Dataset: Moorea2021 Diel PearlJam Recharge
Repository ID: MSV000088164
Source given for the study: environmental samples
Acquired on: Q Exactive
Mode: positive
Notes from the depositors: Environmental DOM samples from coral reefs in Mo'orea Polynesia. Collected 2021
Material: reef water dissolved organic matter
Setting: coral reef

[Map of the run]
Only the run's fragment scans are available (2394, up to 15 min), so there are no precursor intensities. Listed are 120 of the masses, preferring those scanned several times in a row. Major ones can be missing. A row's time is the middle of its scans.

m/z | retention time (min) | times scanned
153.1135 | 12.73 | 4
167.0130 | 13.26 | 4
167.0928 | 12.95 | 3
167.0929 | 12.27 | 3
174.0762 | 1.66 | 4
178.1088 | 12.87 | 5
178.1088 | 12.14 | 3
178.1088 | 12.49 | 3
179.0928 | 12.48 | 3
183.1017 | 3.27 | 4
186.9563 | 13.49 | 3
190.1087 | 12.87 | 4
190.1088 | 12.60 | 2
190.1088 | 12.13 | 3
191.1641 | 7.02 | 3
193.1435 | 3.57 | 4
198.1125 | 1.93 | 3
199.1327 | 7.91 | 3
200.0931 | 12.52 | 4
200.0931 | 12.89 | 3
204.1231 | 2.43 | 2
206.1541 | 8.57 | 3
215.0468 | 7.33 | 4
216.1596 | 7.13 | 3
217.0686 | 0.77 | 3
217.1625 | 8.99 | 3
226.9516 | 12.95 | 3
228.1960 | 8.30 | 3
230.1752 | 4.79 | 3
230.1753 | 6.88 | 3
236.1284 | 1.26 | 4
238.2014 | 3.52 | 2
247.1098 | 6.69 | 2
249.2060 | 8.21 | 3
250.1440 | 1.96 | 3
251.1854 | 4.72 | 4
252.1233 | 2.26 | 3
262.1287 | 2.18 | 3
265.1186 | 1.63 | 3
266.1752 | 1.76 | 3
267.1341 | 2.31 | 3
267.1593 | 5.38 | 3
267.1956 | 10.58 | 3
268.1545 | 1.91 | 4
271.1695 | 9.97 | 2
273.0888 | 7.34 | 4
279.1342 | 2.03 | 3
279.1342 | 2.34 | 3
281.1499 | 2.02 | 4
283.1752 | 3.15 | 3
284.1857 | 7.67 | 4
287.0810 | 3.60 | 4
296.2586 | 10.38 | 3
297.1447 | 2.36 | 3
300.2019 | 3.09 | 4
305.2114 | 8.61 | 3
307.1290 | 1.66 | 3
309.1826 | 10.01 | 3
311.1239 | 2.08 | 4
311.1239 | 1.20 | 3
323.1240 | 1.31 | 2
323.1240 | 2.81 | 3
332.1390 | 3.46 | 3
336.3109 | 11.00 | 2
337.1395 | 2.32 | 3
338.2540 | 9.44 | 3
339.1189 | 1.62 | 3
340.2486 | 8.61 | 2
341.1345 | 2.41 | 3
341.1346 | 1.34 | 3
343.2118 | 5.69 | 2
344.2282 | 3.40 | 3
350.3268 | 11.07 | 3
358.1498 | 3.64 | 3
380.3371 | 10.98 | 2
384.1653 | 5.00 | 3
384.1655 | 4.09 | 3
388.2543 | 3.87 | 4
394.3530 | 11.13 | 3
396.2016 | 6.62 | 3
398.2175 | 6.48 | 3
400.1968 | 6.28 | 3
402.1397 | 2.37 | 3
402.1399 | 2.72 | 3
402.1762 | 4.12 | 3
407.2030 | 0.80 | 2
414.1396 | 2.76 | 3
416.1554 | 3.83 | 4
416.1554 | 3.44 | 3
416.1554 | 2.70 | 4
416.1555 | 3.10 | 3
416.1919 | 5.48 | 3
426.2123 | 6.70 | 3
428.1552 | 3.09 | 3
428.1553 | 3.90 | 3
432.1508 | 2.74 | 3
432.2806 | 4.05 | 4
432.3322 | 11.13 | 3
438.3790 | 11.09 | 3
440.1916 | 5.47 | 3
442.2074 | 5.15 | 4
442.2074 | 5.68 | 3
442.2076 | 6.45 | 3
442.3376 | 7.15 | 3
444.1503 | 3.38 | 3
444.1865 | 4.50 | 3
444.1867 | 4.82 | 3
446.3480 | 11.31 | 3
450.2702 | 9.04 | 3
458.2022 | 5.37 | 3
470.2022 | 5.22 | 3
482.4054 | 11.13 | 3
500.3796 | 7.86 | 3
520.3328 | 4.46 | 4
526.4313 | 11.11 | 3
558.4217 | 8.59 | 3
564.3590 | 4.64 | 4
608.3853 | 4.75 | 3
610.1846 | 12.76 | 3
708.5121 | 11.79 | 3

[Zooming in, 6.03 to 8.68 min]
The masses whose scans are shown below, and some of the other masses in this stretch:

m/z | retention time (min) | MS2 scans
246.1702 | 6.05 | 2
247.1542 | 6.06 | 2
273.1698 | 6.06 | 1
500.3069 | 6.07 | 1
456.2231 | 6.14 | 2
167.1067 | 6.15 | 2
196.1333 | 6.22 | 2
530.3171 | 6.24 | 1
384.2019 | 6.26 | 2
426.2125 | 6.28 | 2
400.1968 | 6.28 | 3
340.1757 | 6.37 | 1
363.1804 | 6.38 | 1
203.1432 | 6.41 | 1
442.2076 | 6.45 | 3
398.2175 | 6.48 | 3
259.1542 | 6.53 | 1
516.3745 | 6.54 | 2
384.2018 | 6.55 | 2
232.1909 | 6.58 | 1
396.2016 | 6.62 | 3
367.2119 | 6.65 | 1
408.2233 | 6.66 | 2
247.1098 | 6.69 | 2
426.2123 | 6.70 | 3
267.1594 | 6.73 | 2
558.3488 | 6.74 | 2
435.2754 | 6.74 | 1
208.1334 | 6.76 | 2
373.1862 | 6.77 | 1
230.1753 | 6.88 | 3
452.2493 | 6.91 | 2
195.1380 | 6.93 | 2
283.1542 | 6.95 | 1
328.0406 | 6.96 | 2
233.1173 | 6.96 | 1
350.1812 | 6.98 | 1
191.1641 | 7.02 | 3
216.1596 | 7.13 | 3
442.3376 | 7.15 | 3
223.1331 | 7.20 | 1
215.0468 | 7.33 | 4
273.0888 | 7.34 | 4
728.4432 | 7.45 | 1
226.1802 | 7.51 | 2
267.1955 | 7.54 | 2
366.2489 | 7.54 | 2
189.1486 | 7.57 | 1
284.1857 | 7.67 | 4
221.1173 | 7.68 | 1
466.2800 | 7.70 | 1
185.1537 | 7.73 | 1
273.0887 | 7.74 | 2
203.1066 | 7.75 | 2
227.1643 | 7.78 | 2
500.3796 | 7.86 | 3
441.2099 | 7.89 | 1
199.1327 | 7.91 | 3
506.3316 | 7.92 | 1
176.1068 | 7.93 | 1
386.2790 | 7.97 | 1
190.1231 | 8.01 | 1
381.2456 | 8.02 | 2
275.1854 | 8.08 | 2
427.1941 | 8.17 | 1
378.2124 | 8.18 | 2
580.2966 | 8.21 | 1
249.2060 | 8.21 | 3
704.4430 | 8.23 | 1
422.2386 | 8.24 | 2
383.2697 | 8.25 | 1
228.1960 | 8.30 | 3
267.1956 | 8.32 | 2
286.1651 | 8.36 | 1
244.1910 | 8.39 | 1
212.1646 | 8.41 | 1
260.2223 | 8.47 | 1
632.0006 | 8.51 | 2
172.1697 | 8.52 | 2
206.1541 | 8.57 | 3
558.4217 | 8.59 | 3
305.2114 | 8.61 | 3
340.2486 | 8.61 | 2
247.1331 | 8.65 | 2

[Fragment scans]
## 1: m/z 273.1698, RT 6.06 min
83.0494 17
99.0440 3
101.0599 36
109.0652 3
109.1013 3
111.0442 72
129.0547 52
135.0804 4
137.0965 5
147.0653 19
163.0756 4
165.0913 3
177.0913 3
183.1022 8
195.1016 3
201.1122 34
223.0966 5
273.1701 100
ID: The ion is C14H25O5+.
Fragment ions:
83.0494 C5H7O+
99.0440 C5H7O2+
101.0599 C5H9O2+
109.0652 C7H9O+
109.1013 C8H13+
111.0442 C6H7O2+
129.0547 C6H9O3+
135.0804 C9H11O+
137.0965 C9H13O+
147.0653 C6H11O4+
183.1022 C10H15O3+ (C4H10O2 lost)
195.1016 C11H15O3+
201.1122 C10H17O4+ (C4H8O lost)
273.1701 precursor

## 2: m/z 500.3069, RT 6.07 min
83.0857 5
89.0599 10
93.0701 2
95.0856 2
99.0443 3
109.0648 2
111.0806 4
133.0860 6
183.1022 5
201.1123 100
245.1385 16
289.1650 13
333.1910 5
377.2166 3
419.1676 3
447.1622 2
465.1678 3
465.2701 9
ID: C22H46NO11+; most likely C22H42O11 as [M+NH4]+. No structure assigned.
Fragment ions:
83.0857 C6H11+
89.0599 C4H9O2+
111.0806 C7H11O+
133.0860 C6H13O3+
183.1022 C10H15O3+
201.1123 C10H17O4+
245.1385 C12H21O5+
465.2701 C22H41O10+ (H2O + NH3 lost)

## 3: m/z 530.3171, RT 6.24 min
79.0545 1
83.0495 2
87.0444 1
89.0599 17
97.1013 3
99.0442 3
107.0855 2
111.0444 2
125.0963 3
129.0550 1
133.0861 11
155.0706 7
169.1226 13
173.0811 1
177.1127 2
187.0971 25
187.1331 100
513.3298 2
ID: C23H48NO12+; most likely C23H44O12 as [M+NH4]+. No structure assigned.
Fragment ions:
89.0599 C4H9O2+
133.0861 C6H13O3+
155.0706 C8H11O3+
169.1226 C10H17O2+
187.0971 C9H15O4+
187.1331 C10H19O3+

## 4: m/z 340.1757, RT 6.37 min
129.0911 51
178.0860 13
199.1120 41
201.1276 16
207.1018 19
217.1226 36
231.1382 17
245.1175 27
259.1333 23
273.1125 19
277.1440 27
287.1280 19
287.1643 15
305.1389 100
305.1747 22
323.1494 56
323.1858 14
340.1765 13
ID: C17H26NO6+; most likely C17H22O6 as [M+NH4]+. No structure assigned.
Fragment ions:
129.0911 C7H13O2+
178.0860 C10H12NO2+
199.1120 C14H15O+
201.1276 C14H17O+
207.1018 C12H15O3+
217.1226 C14H17O2+
231.1382 C15H19O2+
245.1175 C15H17O3+
259.1333 C16H19O3+
273.1125 C16H17O4+
277.1440 C16H21O4+ (CH5NO2 lost)
287.1280 C17H19O4+ (2 H2O + NH3 lost)
305.1389 C17H21O5+ (H2O + NH3 lost)
323.1494 C17H23O6+ (NH3 lost)
340.1765 precursor

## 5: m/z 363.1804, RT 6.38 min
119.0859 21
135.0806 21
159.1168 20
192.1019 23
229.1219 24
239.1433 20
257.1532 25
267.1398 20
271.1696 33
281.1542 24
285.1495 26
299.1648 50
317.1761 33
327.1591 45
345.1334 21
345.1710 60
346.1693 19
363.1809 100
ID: The ion is C20H27O6+.
Fragment ions:
119.0859 C9H11+
135.0806 C9H11O+
159.1168 C12H15+
229.1219 C15H17O2+
239.1433 C17H19O+
257.1532 C17H21O2+
271.1696 C18H23O2+ (C2H4O4 lost)
281.1542 C19H21O2+
285.1495 C18H21O3+ (C2H6O3 lost)
299.1648 C19H23O3+ (CH2O2 + H2O lost)
327.1591 C20H23O4+ (2 H2O lost)
345.1710 C20H25O5+ (H2O lost)
363.1809 precursor

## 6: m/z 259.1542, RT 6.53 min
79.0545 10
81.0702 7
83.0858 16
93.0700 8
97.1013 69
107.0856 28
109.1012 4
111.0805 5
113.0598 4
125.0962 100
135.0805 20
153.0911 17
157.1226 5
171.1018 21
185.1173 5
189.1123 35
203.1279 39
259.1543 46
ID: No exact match. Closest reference: Azelaic acid, O=C(O)CCCCCCCC(=O)O ([M+H]+ 189.1121), shifted by +70.0419 (+C4H6O). Ion C13H23O5+, neutral C13H22O5. The formula is firmer than the structure.
Fragment ions:
79.0545 C6H7+
81.0702 C6H9+
83.0858 C6H11+
93.0700 C7H9+
97.1013 C7H13+
107.0856 C8H11+
109.1012 C8H13+
111.0805 C7H11O+
125.0962 C8H13O+
135.0805 C9H11O+
153.0911 C9H13O2+
171.1018 C9H15O3+ (C4H8O2 lost)
189.1123 C9H17O4+ (C4H6O lost)
259.1543 precursor

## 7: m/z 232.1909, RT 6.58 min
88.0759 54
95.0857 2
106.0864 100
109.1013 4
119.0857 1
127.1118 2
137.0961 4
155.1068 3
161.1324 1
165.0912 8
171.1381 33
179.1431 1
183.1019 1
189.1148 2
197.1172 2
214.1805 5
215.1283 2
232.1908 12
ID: The ion is C12H26NO3+. Likely class: Fatty Acyls.
Fragment ions:
88.0759 C4H10NO+
106.0864 C4H12NO2+
137.0961 C9H13O+
171.1381 C10H19O2+ (C2H7NO lost)
214.1805 C12H24NO2+ (H2O lost)
232.1908 precursor

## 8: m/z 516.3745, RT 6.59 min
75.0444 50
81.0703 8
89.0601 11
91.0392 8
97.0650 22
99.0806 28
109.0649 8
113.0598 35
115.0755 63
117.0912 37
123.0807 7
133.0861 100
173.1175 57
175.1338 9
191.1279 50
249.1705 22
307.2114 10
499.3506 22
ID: C24H54NO10+; most likely C24H50O10 as [M+NH4]+. No structure assigned.
Fragment ions:
75.0444 C3H7O2+
81.0703 C6H9+
89.0601 C4H9O2+
91.0392 C3H7O3+
97.0650 C6H9O+
99.0806 C6H11O+
109.0649 C7H9O+
113.0598 C6H9O2+
115.0755 C6H11O2+
117.0912 C6H13O2+
123.0807 C8H11O+
133.0861 C6H13O3+
173.1175 C9H17O3+
175.1338 C9H19O3+
191.1279 C9H19O4+
249.1705 C12H25O5+

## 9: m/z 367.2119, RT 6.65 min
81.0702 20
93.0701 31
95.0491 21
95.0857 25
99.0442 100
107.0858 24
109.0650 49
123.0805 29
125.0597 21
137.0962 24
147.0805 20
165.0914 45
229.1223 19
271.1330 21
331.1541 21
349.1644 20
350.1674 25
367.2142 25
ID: The ion is C20H31O6+.
Fragment ions:
81.0702 C6H9+
93.0701 C7H9+
95.0491 C6H7O+
95.0857 C7H11+
99.0442 C5H7O2+
107.0858 C8H11+
109.0650 C7H9O+
123.0805 C8H11O+
125.0597 C7H9O2+
137.0962 C9H13O+
147.0805 C10H11O+
165.0914 C10H13O2+
271.1330 C17H19O3+
367.2142 precursor

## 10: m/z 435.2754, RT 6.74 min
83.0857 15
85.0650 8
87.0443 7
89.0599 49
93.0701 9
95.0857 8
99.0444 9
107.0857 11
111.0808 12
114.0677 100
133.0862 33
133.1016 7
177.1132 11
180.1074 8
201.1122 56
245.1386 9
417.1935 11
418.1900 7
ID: Formula candidates: C25H39O6+ 0.28. By mass alone: 133.1016 C10H13+, 133.0862 C6H13O3+, 111.0808 C7H11O+, 107.0857 C8H11+, 99.0444 C5H7O2+, 95.0857 C7H11+, 93.0701 C7H9+, 89.0599 C4H9O2+, 87.0443 C4H7O2+, 85.0650 C5H9O+, 83.0857 C6H11+.

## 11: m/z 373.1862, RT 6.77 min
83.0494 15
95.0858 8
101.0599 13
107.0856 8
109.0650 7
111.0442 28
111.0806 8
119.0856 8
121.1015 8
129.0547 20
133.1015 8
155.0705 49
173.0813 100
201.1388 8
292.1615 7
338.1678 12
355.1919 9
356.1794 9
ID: Formula candidates: C18H29O8+ 0.73. Under C18H29O8+: fragment formulas: 173.0813 C8H13O4+, 155.0705 C8H11O3+, 133.1015 C10H13+, 129.0547 C6H9O3+, 121.1015 C9H13+, 119.0856 C9H11+, 111.0806 C7H11O+, 111.0442 C6H7O2+, 109.0650 C7H9O+, 107.0856 C8H11+, 101.0599 C5H9O2+, 95.0858 C7H11+, 83.0494 C5H7O+.

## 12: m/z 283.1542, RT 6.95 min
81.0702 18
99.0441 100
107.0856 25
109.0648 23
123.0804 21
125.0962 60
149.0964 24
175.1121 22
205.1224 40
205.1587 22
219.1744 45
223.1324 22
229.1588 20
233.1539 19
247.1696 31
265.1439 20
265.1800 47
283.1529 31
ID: C15H23O5+; most likely C15H22O5 as [M+H]+. No structure assigned.
Fragment ions:
81.0702 C6H9+
99.0441 C5H7O2+
107.0856 C8H11+
109.0648 C7H9O+
123.0804 C8H11O+
125.0962 C8H13O+
149.0964 C10H13O+
175.1121 C12H15O+
205.1224 C13H17O2+ (C2H6O3 lost)
205.1587 C14H21O+ (CH2O4 lost)
223.1324 C13H19O3+ (C2H4O2 lost)
265.1439 C15H21O4+ (H2O lost)
283.1529 precursor

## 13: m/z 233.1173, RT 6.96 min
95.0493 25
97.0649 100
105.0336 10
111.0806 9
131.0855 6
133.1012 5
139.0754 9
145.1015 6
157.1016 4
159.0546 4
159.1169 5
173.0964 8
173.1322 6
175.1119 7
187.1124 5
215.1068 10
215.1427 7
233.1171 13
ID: The ion is C14H17O3+.
Fragment ions:
95.0493 C6H7O+
97.0649 C6H9O+
105.0336 C7H5O+
111.0806 C7H11O+
131.0855 C10H11+
133.1012 C10H13+
139.0754 C8H11O2+ (C6H6O lost)
145.1015 C11H13+ (C3H4O3 lost)
157.1016 C12H13+ (C2H4O3 lost)
159.1169 C12H15+ (C2H2O3 lost)
173.0964 C12H13O+ (C2H4O2 lost)
175.1119 C12H15O+ (C2H2O2 lost)
187.1124 C13H15O+ (CH2O2 lost)
215.1068 C14H15O2+ (H2O lost)
233.1171 precursor

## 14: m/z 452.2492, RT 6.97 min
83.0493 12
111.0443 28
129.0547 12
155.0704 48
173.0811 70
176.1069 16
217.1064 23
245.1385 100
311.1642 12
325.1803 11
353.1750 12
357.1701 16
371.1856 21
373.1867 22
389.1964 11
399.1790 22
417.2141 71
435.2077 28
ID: By mass alone: 173.0811 C8H13O4+, 155.0704 C8H11O3+, 129.0547 C6H9O3+, 111.0443 C6H7O2+, 83.0493 C5H7O+.

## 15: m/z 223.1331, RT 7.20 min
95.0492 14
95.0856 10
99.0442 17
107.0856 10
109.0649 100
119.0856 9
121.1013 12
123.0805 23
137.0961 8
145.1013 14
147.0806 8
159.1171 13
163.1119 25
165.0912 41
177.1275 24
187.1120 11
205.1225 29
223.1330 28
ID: Level 3: related to the [M+H-2H2O]+ ion of Dihydroartemisinin, CC1CCC2C(C)C(O)OC3OC4(C)CCC1C32OO4, with -C2H2 (-26.0157 Da). Ion formula C13H19O3+. Treat the relationship as a lead only.
Fragment ions:
95.0492 C6H7O+
95.0856 C7H11+
99.0442 C5H7O2+
107.0856 C8H11+
109.0649 C7H9O+
119.0856 C9H11+
121.1013 C9H13+
123.0805 C8H11O+
137.0961 C9H13O+ (C4H6O2 lost)
145.1013 C11H13+ (C2H6O3 lost)
147.0806 C10H11O+ (C3H8O2 lost)
159.1171 C12H15+ (CH2O2 + H2O lost)
163.1119 C11H15O+ (C2H4O2 lost)
165.0912 C10H13O2+ (C3H6O lost)
177.1275 C12H17O+ (CH2O2 lost)
187.1120 C13H15O+ (2 H2O lost)
205.1225 C13H17O2+ (H2O lost)
223.1330 precursor

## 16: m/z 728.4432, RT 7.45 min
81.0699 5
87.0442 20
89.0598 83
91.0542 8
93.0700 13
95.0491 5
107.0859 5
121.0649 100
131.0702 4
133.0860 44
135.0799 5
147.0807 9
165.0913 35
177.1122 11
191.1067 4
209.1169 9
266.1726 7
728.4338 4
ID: [M+NH4]+ of C34H62O15; best candidate, uncertain: OCCOCCOCCOCCOCCOCCOCCOCCOCCOCCOCCOCCOCCOCCOc1ccccc1.
Fragment ions:
81.0699 C6H9+
87.0442 C4H7O2+
89.0598 C4H9O2+
91.0542 C7H7+
93.0700 C7H9+
95.0491 C6H7O+
107.0859 C8H11+
121.0649 C8H9O+
131.0702 C6H11O3+
133.0860 C6H13O3+
135.0799 C9H11O+
147.0807 C10H11O+
165.0913 C10H13O2+
177.1122 C8H17O4+
191.1067 C12H15O2+
209.1169 C12H17O3+
Chance of each structure for C34H62O15 [M+NH4]+:
OCCOCCOCCOCCOCCOCCOCCOCCOCCOCCOCCOCCOCCOCCOc1ccccc1 0.64
not listed 0.36

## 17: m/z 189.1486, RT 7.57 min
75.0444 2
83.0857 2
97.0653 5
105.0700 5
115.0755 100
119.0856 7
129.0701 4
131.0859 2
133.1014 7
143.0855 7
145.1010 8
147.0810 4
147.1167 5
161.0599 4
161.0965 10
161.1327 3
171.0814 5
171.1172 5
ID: C10H21O3+; most likely C10H20O3 as [M+H]+. No structure assigned.
Fragment ions:
97.0653 C6H9O+
105.0700 C8H9+
115.0755 C6H11O2+ (C4H10O lost)
119.0856 C9H11+

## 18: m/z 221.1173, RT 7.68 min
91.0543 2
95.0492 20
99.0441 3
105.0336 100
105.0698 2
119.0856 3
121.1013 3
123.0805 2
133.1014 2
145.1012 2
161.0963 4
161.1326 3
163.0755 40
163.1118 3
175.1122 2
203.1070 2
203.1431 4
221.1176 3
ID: The ion is C13H17O3+.
Fragment ions:
95.0492 C6H7O+
105.0336 C7H5O+
163.0755 C10H11O2+ (C3H6O lost)
221.1176 precursor

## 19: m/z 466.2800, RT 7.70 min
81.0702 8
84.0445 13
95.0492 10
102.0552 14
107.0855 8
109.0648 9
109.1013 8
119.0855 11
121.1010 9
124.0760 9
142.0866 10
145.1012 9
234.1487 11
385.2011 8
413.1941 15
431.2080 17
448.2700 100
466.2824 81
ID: Best ion formula, uncertain: C25H40NO7+.
Fragment ions:
81.0702 C6H9+
84.0445 C4H6NO+
95.0492 C6H7O+
102.0552 C4H8NO2+
107.0855 C8H11+
109.0648 C7H9O+
109.1013 C8H13+
119.0855 C9H11+
121.1010 C9H13+
124.0760 C7H10NO+
142.0866 C7H12NO2+
145.1012 C11H13+
234.1487 C14H20NO2+
385.2011 C23H29O5+
448.2700 C25H38NO6+ (H2O lost)
466.2824 precursor

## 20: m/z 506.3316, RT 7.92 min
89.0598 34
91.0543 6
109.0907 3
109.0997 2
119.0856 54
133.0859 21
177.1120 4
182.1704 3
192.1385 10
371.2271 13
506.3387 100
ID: Formula candidates: C25H48NO9+ 0.24. By mass alone: 133.0859 C6H13O3+, 119.0856 C9H11+, 91.0543 C7H7+, 89.0598 C4H9O2+.

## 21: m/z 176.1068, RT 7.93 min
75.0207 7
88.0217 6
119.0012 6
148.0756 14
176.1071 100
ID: Best ion formula, uncertain: C11H14NO+.

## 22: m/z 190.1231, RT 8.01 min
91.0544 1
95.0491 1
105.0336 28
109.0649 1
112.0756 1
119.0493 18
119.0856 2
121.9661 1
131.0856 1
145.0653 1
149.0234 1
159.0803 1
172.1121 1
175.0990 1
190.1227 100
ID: The ion is C12H16NO+.
Fragment ions:
105.0336 C7H5O+ (C5H11N lost)
109.0649 C7H9O+ (C5H7N lost)
112.0756 C6H10NO+ (C6H6 lost)
119.0493 C8H7O+ (C4H9N lost)
119.0856 C9H11+ (C3H5NO lost)
172.1121 C12H14N+ (H2O lost)
190.1227 precursor

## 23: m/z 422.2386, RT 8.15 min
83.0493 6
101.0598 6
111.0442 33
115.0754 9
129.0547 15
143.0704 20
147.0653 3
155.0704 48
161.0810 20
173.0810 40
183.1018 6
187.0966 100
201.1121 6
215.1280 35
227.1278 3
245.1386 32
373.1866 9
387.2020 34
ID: C19H36NO9+; most likely C19H32O9 as [M+NH4]+. No structure assigned.
Fragment ions:
83.0493 C5H7O+
101.0598 C5H9O2+
111.0442 C6H7O2+
115.0754 C6H11O2+
129.0547 C6H9O3+
143.0704 C7H11O3+
155.0704 C8H11O3+
161.0810 C7H13O4+
173.0810 C8H13O4+
183.1018 C10H15O3+
187.0966 C9H15O4+
201.1121 C10H17O4+
215.1280 C11H19O4+
245.1386 C12H21O5+
373.1866 C18H29O8+
387.2020 C19H31O8+ (H2O + NH3 lost)

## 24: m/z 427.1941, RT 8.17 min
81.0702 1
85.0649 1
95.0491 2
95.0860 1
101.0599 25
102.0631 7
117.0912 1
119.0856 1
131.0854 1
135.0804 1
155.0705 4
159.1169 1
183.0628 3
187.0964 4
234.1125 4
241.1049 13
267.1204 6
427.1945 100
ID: Elutes with scan 23, and the two masses fit one molecule, C19H32O9, as [M+NH4]+ there and [M+Na]+ here. That would make the ion C19H32NaO9+.
Fragment ions:
81.0702 C6H9+
85.0649 C5H9O+
95.0491 C6H7O+
101.0599 C5H9O2+
119.0856 C9H11+
135.0804 C9H11O+
155.0705 C8H11O3+
183.0628 C7H12NaO4+
187.0964 C9H15O4+
241.1049 C10H18NaO5+
267.1204 C12H20NaO5+
427.1945 precursor

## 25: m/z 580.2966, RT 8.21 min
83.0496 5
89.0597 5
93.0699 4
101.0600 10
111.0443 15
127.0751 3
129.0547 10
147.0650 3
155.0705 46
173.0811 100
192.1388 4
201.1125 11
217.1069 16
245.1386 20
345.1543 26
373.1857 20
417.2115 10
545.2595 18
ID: C26H46NO13+; most likely C26H42O13 as [M+NH4]+. No structure assigned. Likely class: Carboxylic acids and derivatives.
Fragment ions:
83.0496 C5H7O+
89.0597 C4H9O2+
93.0699 C7H9+
101.0600 C5H9O2+
111.0443 C6H7O2+
129.0547 C6H9O3+
155.0705 C8H11O3+
173.0811 C8H13O4+
192.1388 C12H18NO+
201.1125 C10H17O4+
217.1069 C10H17O5+
245.1386 C12H21O5+
345.1543 C16H25O8+
373.1857 C18H29O8+
417.2115 C20H33O9+
545.2595 C26H41O12+ (H2O + NH3 lost)

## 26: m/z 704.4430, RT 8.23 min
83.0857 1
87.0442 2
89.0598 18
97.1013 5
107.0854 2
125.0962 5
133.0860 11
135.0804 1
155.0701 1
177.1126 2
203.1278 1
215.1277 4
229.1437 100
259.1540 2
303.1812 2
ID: C32H66NO15+; most likely C32H62O15 as [M+NH4]+. No structure assigned.
Fragment ions:
89.0598 C4H9O2+
97.1013 C7H13+
125.0962 C8H13O+
133.0860 C6H13O3+
215.1277 C11H19O4+
229.1437 C12H21O4+
Chance of each structure for C32H62O15 [M+NH4]+:
COC(=O)CCCCCCCC(=O)OCCOCCOCCOCCOCCOCCOCCOCCOCCOCCOCCO (in silico) 0.16
not listed 0.84

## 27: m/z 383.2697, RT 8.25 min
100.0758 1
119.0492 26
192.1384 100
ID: The ion is C24H35N2O2+.
Fragment ions:
119.0492 C8H7O+
192.1384 C12H18NO+

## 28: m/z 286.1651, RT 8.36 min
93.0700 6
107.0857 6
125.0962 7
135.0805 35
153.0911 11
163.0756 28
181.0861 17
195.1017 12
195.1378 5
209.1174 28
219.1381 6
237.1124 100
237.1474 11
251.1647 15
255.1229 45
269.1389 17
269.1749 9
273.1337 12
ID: C14H24NO5+; most likely C14H20O5 as [M+NH4]+. No structure assigned.
Fragment ions:
93.0700 C7H9+
107.0857 C8H11+
125.0962 C8H13O+
135.0805 C9H11O+
153.0911 C9H13O2+
181.0861 C10H13O3+
195.1017 C11H15O3+ (C3H9NO2 lost)
195.1378 C12H19O2+ (C2H5NO3 lost)
209.1174 C12H17O3+ (C2H7NO2 lost)
237.1124 C13H17O4+
255.1229 C13H19O5+ (CH5N lost)
269.1389 C14H21O5+ (NH3 lost)

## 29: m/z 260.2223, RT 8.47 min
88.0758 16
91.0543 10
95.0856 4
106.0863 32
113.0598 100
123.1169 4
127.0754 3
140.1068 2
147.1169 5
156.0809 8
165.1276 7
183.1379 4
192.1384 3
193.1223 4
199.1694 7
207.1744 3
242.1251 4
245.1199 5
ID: The ion is C14H30NO3+.
Fragment ions:
88.0758 C4H10NO+
91.0543 C7H7+
106.0863 C4H12NO2+
113.0598 C6H9O2+
147.1169 C11H15+
165.1276 C11H17O+
199.1694 C12H23O2+ (C2H7NO lost)

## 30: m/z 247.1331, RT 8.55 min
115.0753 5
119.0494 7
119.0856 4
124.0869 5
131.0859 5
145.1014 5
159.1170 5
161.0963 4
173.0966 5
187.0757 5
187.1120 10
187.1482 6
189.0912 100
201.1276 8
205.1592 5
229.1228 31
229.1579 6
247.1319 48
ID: The ion is C15H19O3+.
Fragment ions:
115.0753 C6H11O2+
119.0494 C8H7O+
119.0856 C9H11+
131.0859 C10H11+
145.1014 C11H13+
159.1170 C12H15+ (C3H4O3 lost)
161.0963 C11H13O+ (C4H6O2 lost)
173.0966 C12H13O+ (C3H6O2 lost)
187.0757 C12H11O2+ (C3H8O lost)
187.1120 C13H15O+ (C2H4O2 lost)
189.0912 C12H13O2+ (C3H6O lost)
201.1276 C14H17O+ (CH2O2 lost)
229.1228 C15H17O2+ (H2O lost)
247.1319 precursor

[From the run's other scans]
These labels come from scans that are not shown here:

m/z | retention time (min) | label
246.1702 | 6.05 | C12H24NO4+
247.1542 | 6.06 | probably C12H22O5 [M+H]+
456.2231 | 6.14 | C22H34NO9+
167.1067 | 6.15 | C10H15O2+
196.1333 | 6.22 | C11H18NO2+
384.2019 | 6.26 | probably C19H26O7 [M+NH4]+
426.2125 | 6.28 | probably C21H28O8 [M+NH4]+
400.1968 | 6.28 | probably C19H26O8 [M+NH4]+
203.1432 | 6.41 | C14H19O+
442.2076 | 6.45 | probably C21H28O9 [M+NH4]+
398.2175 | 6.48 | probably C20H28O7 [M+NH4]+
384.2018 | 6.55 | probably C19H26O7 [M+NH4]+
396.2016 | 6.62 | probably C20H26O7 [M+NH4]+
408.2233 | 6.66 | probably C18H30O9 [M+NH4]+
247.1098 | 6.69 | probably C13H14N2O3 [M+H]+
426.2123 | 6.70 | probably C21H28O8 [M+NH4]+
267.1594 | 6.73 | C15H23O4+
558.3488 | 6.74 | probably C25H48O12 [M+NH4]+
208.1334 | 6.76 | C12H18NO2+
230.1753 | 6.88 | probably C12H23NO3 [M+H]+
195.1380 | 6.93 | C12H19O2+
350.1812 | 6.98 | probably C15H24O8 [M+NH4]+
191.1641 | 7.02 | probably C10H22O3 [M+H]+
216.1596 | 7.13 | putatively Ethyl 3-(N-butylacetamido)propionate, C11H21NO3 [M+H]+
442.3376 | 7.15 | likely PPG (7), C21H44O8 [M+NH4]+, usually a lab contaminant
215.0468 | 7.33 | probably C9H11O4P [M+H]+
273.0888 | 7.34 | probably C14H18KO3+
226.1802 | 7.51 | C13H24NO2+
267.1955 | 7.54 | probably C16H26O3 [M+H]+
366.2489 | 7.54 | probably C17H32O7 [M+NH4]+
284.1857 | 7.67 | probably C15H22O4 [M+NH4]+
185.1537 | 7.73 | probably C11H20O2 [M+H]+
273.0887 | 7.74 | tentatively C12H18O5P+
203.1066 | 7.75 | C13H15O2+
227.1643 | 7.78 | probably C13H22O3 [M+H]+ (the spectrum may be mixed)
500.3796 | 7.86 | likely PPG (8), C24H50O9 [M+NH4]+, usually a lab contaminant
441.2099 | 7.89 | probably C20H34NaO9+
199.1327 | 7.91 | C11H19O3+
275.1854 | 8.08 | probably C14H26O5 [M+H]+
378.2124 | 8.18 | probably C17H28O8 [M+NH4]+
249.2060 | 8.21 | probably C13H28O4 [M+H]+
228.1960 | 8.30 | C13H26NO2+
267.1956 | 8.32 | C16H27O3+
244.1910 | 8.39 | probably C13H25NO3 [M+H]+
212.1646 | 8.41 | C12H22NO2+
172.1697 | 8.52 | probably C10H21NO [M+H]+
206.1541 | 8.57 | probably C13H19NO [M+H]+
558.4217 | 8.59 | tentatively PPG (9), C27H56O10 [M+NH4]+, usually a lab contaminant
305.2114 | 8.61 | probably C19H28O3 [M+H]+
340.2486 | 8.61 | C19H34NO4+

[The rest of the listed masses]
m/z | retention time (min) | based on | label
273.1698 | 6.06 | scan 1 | C14H25O5+
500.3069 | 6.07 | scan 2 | probably C22H42O11 [M+NH4]+
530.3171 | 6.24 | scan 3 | probably C23H44O12 [M+NH4]+
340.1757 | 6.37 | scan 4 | probably C17H22O6 [M+NH4]+
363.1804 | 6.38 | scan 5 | C20H27O6+
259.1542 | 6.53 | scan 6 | probably C13H22O5 [M+H]+
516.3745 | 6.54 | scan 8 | probably C24H50O10 [M+NH4]+
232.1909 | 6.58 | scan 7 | C12H26NO3+
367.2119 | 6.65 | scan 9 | C20H31O6+
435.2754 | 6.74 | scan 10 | unassigned
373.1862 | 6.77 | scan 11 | unassigned
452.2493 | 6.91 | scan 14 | unassigned
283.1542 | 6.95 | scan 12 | probably C15H22O5 [M+H]+
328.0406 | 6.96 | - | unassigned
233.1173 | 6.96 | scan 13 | C14H17O3+
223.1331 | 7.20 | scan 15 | C13H19O3+
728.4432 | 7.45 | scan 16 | tentatively OCCOCCOCCOCCOCCOCCOCCOCCOCCOCCOCCOCCOCCOCCOc1ccccc1, C34H62O15 [M+NH4]+, usually a lab contaminant
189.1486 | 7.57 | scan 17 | probably C10H20O3 [M+H]+
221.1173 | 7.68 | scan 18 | C13H17O3+
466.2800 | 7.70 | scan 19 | tentatively C25H40NO7+
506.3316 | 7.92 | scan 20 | unassigned
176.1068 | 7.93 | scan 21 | tentatively C11H14NO+
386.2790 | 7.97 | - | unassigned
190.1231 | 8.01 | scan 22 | C12H16NO+
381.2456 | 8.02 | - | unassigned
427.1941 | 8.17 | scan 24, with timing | probably [M+Na]+ of the molecule that gives 422.2386 (C19H32O9)
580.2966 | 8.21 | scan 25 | probably C26H42O13 [M+NH4]+
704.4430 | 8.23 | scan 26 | probably C32H62O15 [M+NH4]+
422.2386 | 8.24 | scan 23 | probably C19H32O9 [M+NH4]+
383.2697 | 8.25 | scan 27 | C24H35N2O2+
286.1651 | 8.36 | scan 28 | probably C14H20O5 [M+NH4]+
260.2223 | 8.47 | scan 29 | C14H30NO3+
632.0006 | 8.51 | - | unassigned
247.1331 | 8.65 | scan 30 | C15H19O3+

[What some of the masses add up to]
- At 8.24 min, 2 masses probably come from one molecule, C19H32O9: 422.2386 [M+NH4]+ and 427.1941 [M+Na]+.